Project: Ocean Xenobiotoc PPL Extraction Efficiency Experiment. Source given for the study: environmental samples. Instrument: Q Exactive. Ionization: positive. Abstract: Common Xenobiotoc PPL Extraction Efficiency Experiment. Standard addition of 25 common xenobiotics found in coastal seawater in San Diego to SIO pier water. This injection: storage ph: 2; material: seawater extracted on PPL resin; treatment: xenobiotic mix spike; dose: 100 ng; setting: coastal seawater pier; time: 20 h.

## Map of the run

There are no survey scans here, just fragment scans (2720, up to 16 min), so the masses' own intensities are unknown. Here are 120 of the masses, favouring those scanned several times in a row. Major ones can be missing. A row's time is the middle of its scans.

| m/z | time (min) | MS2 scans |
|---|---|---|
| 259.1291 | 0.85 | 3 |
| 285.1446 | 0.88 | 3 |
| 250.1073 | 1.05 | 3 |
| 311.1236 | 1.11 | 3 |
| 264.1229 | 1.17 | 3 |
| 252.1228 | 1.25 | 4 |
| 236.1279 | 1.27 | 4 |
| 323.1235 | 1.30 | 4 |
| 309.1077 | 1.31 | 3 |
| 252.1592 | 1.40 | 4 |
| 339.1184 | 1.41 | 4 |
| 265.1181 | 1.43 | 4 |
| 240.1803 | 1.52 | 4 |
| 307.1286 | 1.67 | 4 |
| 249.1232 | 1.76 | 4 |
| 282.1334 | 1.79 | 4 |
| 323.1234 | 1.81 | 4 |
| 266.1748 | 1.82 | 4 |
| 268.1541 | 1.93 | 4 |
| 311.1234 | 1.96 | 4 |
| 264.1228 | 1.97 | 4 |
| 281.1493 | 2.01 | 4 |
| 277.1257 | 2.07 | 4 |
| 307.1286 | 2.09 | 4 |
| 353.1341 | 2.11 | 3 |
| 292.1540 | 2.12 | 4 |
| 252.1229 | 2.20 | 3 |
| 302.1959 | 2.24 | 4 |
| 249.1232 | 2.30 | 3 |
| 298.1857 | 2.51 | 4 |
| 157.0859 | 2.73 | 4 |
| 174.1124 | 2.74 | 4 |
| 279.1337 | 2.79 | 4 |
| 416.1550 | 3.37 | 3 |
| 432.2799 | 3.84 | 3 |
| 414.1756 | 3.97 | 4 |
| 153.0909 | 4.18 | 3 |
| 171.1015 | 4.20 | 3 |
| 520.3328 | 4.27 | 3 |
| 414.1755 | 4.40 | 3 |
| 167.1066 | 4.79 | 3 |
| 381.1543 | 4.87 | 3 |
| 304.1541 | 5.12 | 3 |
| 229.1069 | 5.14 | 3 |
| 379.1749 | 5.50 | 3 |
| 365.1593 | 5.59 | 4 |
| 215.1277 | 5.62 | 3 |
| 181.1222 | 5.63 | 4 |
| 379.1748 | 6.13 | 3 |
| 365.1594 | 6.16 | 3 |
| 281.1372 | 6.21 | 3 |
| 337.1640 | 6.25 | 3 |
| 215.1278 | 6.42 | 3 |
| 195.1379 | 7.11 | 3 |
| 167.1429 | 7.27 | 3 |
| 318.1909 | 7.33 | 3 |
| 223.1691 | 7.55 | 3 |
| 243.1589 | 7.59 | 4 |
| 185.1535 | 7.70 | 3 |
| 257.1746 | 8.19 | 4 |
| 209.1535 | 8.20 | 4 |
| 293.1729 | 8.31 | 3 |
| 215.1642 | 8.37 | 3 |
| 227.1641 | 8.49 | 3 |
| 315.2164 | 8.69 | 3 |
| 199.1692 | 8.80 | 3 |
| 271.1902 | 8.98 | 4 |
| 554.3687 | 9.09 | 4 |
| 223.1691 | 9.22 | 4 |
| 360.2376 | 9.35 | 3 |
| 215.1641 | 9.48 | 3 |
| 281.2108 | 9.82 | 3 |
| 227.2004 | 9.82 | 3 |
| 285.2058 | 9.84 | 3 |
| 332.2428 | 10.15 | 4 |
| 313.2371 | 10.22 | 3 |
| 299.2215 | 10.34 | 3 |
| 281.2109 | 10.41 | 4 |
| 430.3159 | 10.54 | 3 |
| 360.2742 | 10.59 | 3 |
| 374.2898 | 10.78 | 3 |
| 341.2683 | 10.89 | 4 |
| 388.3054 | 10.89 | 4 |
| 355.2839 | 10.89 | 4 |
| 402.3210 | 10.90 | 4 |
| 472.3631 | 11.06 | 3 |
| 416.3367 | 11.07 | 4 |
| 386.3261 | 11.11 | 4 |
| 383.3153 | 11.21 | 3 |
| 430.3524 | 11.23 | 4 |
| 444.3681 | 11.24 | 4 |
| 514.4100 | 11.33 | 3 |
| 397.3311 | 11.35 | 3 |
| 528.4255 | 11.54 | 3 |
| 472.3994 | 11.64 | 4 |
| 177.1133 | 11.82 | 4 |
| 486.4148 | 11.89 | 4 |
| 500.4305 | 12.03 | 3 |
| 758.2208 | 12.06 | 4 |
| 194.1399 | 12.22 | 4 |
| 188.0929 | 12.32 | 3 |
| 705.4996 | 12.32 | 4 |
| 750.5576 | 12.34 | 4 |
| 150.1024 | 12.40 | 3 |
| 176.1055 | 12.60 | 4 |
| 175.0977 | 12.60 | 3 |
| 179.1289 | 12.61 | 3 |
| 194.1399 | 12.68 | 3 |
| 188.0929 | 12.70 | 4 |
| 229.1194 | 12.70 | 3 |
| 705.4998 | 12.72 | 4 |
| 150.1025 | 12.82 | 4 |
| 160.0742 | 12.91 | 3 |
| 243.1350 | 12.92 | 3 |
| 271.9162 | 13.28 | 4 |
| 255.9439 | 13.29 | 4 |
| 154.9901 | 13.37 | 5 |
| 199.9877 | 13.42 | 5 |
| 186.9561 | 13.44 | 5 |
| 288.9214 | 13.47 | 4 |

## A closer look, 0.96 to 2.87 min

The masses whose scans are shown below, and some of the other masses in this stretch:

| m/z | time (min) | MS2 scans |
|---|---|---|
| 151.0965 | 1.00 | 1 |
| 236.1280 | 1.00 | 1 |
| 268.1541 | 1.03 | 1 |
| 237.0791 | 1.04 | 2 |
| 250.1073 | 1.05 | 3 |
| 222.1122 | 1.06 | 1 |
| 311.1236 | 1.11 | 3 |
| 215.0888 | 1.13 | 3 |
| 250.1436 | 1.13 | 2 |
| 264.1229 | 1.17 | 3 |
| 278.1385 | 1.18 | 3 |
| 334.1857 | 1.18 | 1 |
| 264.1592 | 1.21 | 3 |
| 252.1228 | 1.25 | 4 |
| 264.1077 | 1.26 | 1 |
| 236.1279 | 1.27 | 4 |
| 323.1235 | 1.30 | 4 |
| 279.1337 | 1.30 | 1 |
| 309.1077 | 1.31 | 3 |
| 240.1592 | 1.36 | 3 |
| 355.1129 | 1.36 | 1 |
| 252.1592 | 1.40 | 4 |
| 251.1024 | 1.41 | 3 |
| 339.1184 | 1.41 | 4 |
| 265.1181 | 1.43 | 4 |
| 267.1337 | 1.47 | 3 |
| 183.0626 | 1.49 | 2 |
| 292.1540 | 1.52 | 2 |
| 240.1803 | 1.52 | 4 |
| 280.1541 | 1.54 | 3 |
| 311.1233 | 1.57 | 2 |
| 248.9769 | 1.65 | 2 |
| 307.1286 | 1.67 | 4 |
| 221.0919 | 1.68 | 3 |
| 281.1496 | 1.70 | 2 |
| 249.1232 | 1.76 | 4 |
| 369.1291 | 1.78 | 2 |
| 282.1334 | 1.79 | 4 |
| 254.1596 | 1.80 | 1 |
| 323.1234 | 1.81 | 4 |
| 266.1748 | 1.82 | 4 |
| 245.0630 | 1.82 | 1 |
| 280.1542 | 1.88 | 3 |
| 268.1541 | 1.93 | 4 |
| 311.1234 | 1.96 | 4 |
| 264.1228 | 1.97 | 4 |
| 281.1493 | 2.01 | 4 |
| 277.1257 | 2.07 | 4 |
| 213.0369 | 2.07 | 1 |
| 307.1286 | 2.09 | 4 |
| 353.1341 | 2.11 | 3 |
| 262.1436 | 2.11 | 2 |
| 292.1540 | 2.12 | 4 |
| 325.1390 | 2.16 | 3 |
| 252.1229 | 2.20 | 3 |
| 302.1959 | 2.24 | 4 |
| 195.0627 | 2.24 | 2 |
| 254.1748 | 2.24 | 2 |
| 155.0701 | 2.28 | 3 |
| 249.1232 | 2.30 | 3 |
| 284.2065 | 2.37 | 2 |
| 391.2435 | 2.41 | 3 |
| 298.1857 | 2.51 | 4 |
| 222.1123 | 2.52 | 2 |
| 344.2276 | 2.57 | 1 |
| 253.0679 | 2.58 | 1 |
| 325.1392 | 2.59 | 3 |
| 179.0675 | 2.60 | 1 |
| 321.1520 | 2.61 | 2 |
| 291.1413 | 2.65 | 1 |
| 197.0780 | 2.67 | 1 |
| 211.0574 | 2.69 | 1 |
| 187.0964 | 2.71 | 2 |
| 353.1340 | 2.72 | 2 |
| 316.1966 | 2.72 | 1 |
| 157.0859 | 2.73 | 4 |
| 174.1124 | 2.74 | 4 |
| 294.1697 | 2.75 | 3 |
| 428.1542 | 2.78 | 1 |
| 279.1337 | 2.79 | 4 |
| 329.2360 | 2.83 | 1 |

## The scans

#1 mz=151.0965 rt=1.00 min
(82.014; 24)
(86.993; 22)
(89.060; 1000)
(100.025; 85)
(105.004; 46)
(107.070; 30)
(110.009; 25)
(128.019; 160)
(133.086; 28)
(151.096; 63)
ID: Likely Triethylene glycol, OCCOCCOCCO (C6H14O4, [M+H]+). Estimated probability 0.80. Likely class: Organooxygen compounds.
Assigned peaks:
- 151.096: C6H15O4+ (precursor)
- 89.060: C4H9O2+ (piece *CCOCCO)
Ranked candidates for C6H14O4 [M+H]+:
- Triethylene glycol, OCCOCCOCCO, p=80%
- other, p=20%

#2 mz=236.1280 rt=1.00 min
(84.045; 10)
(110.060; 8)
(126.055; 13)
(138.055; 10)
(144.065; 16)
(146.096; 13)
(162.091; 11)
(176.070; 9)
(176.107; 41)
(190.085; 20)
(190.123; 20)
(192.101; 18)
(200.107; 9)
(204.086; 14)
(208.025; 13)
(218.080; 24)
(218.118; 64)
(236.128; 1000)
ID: Composition C13H18NO3+; not identified further. Estimated probability 1.00.
Assigned peaks:
- 236.128: C13H18NO3+ (precursor)
- 218.118: C13H16NO2+
- 200.107: C13H14NO+
- 190.123: C12H16NO+
- 176.107: C11H14NO+
- 176.070: C10H10NO2+
- 162.091: C10H12NO+
- 146.096: C10H12N+
- 144.065: C6H10NO3+
- 138.055: C7H8NO2+
- 126.055: C6H8NO2+
- 110.060: C6H8NO+
- 84.045: C4H6NO+

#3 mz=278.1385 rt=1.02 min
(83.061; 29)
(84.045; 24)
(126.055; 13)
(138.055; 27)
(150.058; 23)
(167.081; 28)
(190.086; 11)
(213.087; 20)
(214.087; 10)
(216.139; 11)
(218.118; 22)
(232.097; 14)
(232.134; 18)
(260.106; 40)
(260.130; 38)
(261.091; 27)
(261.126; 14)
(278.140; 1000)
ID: Composition C15H20NO4+; not identified further. Estimated probability 0.97.
Assigned peaks:
- 278.140: C15H20NO4+ (precursor)
- 260.106: C15H16O4+•
- 232.134: C14H18NO2+
- 232.097: C13H14NO3+
- 218.118: C13H16NO2+
- 216.139: C14H18NO+
- 214.087: C13H12NO2+
- 190.086: C11H12NO2+
- 138.055: C7H8NO2+
- 126.055: C6H8NO2+
- 84.045: C4H6NO+

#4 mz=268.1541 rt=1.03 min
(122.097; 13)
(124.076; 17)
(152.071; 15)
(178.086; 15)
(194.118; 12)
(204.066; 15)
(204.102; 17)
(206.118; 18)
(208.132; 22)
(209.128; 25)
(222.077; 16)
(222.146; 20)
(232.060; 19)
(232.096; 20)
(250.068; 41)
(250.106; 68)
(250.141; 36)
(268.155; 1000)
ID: Composition C14H22NO4+; not identified further.

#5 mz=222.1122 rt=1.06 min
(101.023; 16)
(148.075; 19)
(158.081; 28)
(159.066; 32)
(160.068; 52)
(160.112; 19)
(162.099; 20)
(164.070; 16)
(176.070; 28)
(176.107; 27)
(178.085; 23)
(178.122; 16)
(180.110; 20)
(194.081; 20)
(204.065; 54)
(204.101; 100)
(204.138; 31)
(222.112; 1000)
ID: Ion formula probably C12H16NO3+.

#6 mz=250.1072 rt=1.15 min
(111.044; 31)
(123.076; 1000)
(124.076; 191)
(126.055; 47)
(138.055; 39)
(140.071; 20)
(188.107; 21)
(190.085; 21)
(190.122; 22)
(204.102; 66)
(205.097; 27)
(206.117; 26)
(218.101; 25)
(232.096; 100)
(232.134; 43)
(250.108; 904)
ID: Ion formula probably C13H16NO4+.

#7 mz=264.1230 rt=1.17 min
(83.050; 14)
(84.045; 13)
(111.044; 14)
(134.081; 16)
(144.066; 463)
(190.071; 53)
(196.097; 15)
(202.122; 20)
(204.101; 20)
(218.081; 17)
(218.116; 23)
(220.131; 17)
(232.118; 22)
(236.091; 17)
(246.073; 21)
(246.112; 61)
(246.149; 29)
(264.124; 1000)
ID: C14H18NO4+; most likely C14H17NO4 as [M+H]+. No structure assigned. Estimated probability 0.74.
Assigned peaks:
- 264.124: C14H18NO4+ (precursor)
- 246.112: C14H16NO3+
- 202.122: C13H16NO+
- 144.066: C6H10NO3+
Ranked candidates for C14H17NO4 [M+H]+:
- 2-morpholin-4-yl-4-oxo-4-phenylbutanoic acid, O=C(CC(C(=O)O)N1CCOCC1)c1ccccc1, p=31%
- other, p=69%

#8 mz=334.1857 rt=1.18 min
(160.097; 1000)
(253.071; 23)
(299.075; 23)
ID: Ion formula probably C15H28NO7+. Another ion of the same compound would help confirm this. Estimated probability 0.57.
Assigned peaks:
- 160.097: C7H14NO3+

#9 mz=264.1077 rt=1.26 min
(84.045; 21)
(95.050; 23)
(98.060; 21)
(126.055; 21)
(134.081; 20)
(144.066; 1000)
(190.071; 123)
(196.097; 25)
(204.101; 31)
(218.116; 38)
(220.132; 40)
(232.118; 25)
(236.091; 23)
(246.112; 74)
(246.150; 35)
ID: C10H18NO7+; most likely C10H17NO7 as [M+H]+. No structure assigned. Estimated probability 0.75.
Assigned peaks:
- 190.071: C7H12NO5+
- 144.066: C6H10NO3+
Ranked candidates for C10H17NO7 [M+H]+:
- CC(O)C(NC(CCCC(=O)O)C(=O)O)C(=O)O, p=10%
- 2-acetamido-5-(2,3-dihydroxypropoxy)-5-oxopentanoic acid, CC(=O)NC(CCC(=O)OCC(O)CO)C(=O)O, p=8%
- other, p=82%

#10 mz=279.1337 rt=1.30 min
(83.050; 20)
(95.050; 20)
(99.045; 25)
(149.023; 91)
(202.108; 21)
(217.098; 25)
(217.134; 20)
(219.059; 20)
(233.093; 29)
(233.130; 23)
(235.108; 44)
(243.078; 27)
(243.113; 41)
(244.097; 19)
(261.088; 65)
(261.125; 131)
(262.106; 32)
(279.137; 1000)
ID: Mass differences fit H2O to 261.125, 2 H2O to 243.113, CH2O2 to 233.130, C2H6O to 233.093. Fragments with one fitting formula: 149.023 C8H5O3+.

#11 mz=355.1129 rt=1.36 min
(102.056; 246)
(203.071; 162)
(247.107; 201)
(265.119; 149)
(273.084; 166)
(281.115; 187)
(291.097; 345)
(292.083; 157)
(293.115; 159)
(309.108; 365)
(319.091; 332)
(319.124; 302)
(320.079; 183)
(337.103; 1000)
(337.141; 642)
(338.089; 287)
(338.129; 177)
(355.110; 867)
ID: C15H19N2O8+; most likely C15H18N2O8 as [M+H]+. No structure assigned. Estimated probability 0.84.
Assigned peaks:
- 337.103: C15H17N2O7+
- 309.108: C14H17N2O6+
- 293.115: C14H17N2O5+
- 292.083: C14H14NO6+
- 281.115: C13H17N2O5+
- 265.119: C13H17N2O4+
- 203.071: C12H11O3+
- 102.056: C4H8NO2+

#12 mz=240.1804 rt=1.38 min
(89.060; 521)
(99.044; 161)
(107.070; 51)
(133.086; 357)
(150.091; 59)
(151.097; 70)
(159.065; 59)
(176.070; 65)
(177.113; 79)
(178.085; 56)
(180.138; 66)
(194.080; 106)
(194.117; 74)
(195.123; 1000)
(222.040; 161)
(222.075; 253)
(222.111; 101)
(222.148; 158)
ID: C10H26NO5+; most likely C10H22O5 as [M+NH4]+. No structure assigned. Estimated probability 0.88. Likely class: Organooxygen compounds. This scan alone may not settle the call.
Assigned peaks:
- 195.123: C8H19O5+
- 177.113: C8H17O4+
- 151.097: C6H15O4+
- 107.070: C4H11O3+
- 99.044: C5H7O2+
- 89.060: C4H9O2+
Ranked candidates for C10H22O5 [M+NH4]+:
- 3,6,9,12-Tetraoxatetradecan-1-ol, CCOCCOCCOCCOCCO, p=39%
- other, p=61%

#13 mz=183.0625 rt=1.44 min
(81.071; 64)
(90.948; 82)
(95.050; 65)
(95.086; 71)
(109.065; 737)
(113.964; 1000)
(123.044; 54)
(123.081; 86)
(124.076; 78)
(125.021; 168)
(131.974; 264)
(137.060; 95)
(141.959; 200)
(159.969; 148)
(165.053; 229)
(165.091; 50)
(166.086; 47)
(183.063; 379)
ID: C7H12NaO4+; most likely C7H12O4 as [M+Na]+. No structure assigned.

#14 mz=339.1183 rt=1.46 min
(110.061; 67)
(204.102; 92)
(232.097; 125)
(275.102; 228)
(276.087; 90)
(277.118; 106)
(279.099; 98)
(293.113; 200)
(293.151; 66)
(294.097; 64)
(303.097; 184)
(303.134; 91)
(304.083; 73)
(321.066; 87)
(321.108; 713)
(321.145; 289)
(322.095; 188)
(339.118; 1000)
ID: C15H19N2O7+; most likely C15H18N2O7 as [M+H]+. No structure assigned.

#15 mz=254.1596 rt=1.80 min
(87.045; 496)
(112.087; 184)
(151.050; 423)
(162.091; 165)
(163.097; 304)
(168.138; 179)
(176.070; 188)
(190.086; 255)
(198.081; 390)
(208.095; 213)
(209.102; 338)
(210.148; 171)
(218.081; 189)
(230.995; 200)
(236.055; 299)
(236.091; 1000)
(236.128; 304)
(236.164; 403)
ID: Composition C10H24NO6+; not identified further. This scan alone may not settle the call.

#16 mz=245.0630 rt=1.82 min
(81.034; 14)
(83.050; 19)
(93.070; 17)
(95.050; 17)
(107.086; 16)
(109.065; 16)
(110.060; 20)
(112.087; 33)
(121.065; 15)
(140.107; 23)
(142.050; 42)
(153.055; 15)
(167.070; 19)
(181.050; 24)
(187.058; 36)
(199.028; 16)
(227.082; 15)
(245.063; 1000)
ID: Fragments with one fitting formula: 121.065 C8H9O+, 110.060 C6H8NO+, 107.086 C8H11+, 95.050 C6H7O+, 93.070 C7H9+, 81.034 C5H5O+.

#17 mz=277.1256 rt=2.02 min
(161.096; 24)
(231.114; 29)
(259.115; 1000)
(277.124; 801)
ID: Mass differences fit H2O to 259.115. Ranked ion formulas (unconfirmed): C16H21O2S+ 0.88. The first would be C16H20O2S as [M+H]+.

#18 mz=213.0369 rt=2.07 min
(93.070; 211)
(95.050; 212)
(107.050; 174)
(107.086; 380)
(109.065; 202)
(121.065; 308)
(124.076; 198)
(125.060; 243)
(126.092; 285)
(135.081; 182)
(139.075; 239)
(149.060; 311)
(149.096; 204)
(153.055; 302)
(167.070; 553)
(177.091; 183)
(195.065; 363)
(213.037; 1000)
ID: No annotation.

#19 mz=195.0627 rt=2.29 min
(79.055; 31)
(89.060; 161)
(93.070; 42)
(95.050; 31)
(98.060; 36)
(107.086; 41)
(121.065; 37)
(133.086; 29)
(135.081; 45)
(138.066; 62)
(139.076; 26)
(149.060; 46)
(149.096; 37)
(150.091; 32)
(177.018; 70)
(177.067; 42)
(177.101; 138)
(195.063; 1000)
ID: C8H12NaO4+; most likely C8H12O4 as [M+Na]+. No structure assigned.

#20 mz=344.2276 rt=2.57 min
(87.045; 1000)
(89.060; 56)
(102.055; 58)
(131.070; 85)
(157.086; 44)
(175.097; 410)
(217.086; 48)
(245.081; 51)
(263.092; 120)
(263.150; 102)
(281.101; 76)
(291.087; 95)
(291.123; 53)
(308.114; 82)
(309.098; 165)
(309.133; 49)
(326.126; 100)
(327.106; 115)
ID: Likely heptaethylene glycol, OCCOCCOCCOCCOCCOCCOCCO (C14H30O8, [M+NH4]+). This scan alone may not settle the call. Estimated probability 0.79.
Assigned peaks:
- 263.150: C12H23O6+
- 175.097: C8H15O4+
- 157.086: C8H13O3+
- 131.070: C6H11O3+
- 89.060: C4H9O2+ (piece *CCOCCO)
- 87.045: C4H7O2+
Ranked candidates for C14H30O8 [M+NH4]+:
- heptaethylene glycol, OCCOCCOCCOCCOCCOCCOCCO, p=79%
- other, p=21%

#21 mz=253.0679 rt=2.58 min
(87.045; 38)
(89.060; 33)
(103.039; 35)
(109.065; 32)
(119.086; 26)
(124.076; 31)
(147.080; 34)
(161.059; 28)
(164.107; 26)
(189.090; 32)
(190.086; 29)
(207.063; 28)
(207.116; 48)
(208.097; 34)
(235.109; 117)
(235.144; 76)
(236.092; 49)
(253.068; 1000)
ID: Mass differences fit CH2O2 to 207.063. Fragments with one fitting formula: 109.065 C7H9O+, 103.039 C4H7O3+, 89.060 C4H9O2+, 87.045 C4H7O2+.

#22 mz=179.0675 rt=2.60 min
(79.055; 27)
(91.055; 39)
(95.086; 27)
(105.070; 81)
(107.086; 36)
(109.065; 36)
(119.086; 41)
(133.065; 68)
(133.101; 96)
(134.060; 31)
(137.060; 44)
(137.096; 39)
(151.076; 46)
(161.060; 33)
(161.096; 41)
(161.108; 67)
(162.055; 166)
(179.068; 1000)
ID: Ion formula probably C8H12NaO3+.

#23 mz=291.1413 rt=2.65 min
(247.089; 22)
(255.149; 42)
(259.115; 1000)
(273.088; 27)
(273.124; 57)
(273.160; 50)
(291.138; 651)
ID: Mass differences fit CH4O to 259.115. Ranked ion formulas (unconfirmed): C17H23O2S+ 0.34.

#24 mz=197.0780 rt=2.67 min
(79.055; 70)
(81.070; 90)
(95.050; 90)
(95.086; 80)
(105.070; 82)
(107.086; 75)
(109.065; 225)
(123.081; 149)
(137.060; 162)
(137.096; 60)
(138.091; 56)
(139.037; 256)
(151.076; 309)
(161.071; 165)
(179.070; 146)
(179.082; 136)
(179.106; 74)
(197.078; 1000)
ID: Ion formula probably C8H14NaO4+. Another ion of the same compound would help confirm this. Estimated probability 0.80.
Assigned peaks:
- 197.078: C8H14NaO4+ (precursor)
- 139.037: C5H8NaO3+
- 137.060: C8H9O2+
- 109.065: C7H9O+
- 105.070: C8H9+
- 95.086: C7H11+
- 95.050: C6H7O+
- 81.070: C6H9+
- 79.055: C6H7+

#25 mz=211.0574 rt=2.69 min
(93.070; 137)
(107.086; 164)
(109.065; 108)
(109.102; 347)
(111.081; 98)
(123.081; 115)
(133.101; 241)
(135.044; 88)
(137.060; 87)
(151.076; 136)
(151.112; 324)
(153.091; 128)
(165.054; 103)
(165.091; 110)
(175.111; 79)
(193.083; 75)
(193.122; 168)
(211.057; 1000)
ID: Fragments with one fitting formula: 111.081 C7H11O+, 109.065 C7H9O+.

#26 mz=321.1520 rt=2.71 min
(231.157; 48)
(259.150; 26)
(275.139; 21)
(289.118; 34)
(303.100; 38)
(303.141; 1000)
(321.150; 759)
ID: Ion formula probably C17H22NO5+. What was isolated is the M+1 isotope of that ion.

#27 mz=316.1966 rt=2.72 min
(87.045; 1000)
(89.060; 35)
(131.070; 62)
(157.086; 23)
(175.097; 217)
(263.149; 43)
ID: Ion formula probably C12H30NO8+. Estimated probability 0.66.
Assigned peaks:
- 263.149: C12H23O6+
- 131.070: C6H11O3+
- 87.045: C4H7O2+

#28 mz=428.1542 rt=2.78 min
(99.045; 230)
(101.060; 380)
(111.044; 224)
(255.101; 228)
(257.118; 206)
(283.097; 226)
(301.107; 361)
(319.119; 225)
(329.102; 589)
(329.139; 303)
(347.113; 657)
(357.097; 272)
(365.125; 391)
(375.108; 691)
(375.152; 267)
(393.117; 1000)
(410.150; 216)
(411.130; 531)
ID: Mass differences fit H2O + NH3 to 393.117. Fragments with one fitting formula: 111.044 C6H7O2+, 101.060 C5H9O2+, 99.045 C5H7O2+.

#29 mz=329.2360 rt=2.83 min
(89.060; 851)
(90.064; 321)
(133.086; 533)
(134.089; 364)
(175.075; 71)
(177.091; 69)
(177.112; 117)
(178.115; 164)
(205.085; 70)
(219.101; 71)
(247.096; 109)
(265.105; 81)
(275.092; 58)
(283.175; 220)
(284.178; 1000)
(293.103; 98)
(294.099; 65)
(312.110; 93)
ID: Ion formula probably C14H34NO7+. What was isolated is the M+1 isotope of that ion.

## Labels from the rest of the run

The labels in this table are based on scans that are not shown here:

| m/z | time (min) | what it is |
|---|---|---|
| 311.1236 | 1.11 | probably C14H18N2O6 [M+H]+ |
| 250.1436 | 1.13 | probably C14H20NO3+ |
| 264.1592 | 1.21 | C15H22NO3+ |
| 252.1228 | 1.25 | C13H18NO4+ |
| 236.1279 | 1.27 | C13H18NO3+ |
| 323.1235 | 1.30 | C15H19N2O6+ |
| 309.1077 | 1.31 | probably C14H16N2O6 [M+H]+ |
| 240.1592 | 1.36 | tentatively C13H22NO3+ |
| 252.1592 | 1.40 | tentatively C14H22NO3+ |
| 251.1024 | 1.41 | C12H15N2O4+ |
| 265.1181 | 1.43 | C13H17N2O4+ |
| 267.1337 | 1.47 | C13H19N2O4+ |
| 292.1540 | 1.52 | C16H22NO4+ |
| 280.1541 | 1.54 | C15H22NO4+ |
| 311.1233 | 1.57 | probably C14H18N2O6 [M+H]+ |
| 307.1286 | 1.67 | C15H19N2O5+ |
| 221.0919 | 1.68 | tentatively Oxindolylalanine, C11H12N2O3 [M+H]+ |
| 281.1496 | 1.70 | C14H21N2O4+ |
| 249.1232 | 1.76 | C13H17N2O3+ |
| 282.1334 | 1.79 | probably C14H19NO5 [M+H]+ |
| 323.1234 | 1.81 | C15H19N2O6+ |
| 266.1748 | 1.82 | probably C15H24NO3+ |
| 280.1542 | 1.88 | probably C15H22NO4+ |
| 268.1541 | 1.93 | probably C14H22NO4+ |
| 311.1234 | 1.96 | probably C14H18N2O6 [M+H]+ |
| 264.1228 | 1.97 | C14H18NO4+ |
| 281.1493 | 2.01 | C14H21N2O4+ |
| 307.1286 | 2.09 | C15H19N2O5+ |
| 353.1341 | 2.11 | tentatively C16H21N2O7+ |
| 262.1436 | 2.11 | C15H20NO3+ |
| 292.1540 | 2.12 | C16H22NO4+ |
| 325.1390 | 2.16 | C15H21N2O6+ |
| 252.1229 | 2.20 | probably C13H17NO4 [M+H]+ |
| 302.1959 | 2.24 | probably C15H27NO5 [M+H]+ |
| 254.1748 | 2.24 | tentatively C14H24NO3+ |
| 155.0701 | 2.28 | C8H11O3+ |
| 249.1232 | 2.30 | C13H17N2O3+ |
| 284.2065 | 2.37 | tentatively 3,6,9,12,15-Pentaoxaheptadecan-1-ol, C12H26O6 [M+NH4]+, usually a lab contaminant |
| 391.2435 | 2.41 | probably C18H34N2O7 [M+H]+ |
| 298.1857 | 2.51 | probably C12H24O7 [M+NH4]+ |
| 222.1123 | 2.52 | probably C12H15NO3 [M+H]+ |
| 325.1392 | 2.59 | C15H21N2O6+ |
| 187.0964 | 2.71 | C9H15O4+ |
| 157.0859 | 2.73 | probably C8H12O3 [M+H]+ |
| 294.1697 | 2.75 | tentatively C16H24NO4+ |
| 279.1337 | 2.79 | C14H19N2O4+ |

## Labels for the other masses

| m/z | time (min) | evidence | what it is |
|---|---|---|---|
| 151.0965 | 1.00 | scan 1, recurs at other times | likely Triethylene glycol, C6H14O4 [M+H]+, usually a lab contaminant (perhaps background, or a peak's tail) |
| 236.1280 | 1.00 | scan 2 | C13H18NO3+ |
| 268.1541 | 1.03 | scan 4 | probably C14H22NO4+ |
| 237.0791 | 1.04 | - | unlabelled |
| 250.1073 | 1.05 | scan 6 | tentatively C13H16NO4+ |
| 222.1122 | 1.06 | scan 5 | tentatively C12H16NO3+ |
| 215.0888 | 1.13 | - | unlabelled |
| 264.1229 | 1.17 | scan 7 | probably C14H17NO4 [M+H]+ |
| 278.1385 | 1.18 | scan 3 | C15H20NO4+ |
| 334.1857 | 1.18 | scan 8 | tentatively C15H28NO7+ |
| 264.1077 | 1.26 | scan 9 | probably C10H17NO7 [M+H]+ |
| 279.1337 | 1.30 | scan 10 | unlabelled |
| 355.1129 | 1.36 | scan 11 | probably C15H18N2O8 [M+H]+ |
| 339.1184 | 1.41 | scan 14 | probably C15H18N2O7 [M+H]+ |
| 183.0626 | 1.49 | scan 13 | probably C7H12O4 [M+Na]+ |
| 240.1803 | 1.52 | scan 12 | probably C10H22O5 [M+NH4]+ |
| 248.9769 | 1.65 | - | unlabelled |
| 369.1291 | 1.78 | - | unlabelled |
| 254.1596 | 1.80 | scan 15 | probably C10H24NO6+ |
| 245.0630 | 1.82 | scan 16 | unlabelled |
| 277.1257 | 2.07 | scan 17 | unlabelled |
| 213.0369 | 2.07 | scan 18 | unlabelled |
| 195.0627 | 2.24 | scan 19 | probably C8H12O4 [M+Na]+ |
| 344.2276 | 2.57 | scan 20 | likely heptaethylene glycol, C14H30O8 [M+NH4]+, usually a lab contaminant |
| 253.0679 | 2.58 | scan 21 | unlabelled |
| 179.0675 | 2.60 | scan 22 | tentatively C8H12NaO3+ |
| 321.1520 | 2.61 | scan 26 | perhaps an isotope peak of C17H22NO5+ |
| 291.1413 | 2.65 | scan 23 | unlabelled |
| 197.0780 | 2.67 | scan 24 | tentatively C8H14NaO4+ |
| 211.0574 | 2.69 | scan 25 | unlabelled |
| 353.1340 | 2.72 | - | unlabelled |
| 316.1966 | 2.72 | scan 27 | tentatively C12H30NO8+, in a PEG-type series, so probably a contaminant |
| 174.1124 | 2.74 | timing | probably [M+NH4]+ of the molecule that gives 157.0859 (C8H12O3) |
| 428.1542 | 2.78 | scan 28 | unlabelled |
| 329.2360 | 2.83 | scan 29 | perhaps an isotope peak of C14H34NO7+ |

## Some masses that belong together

- At 2.73 min, 2 masses probably come from one molecule, C8H12O3: 157.0859 [M+H]+ and 174.1124 [M+NH4]+.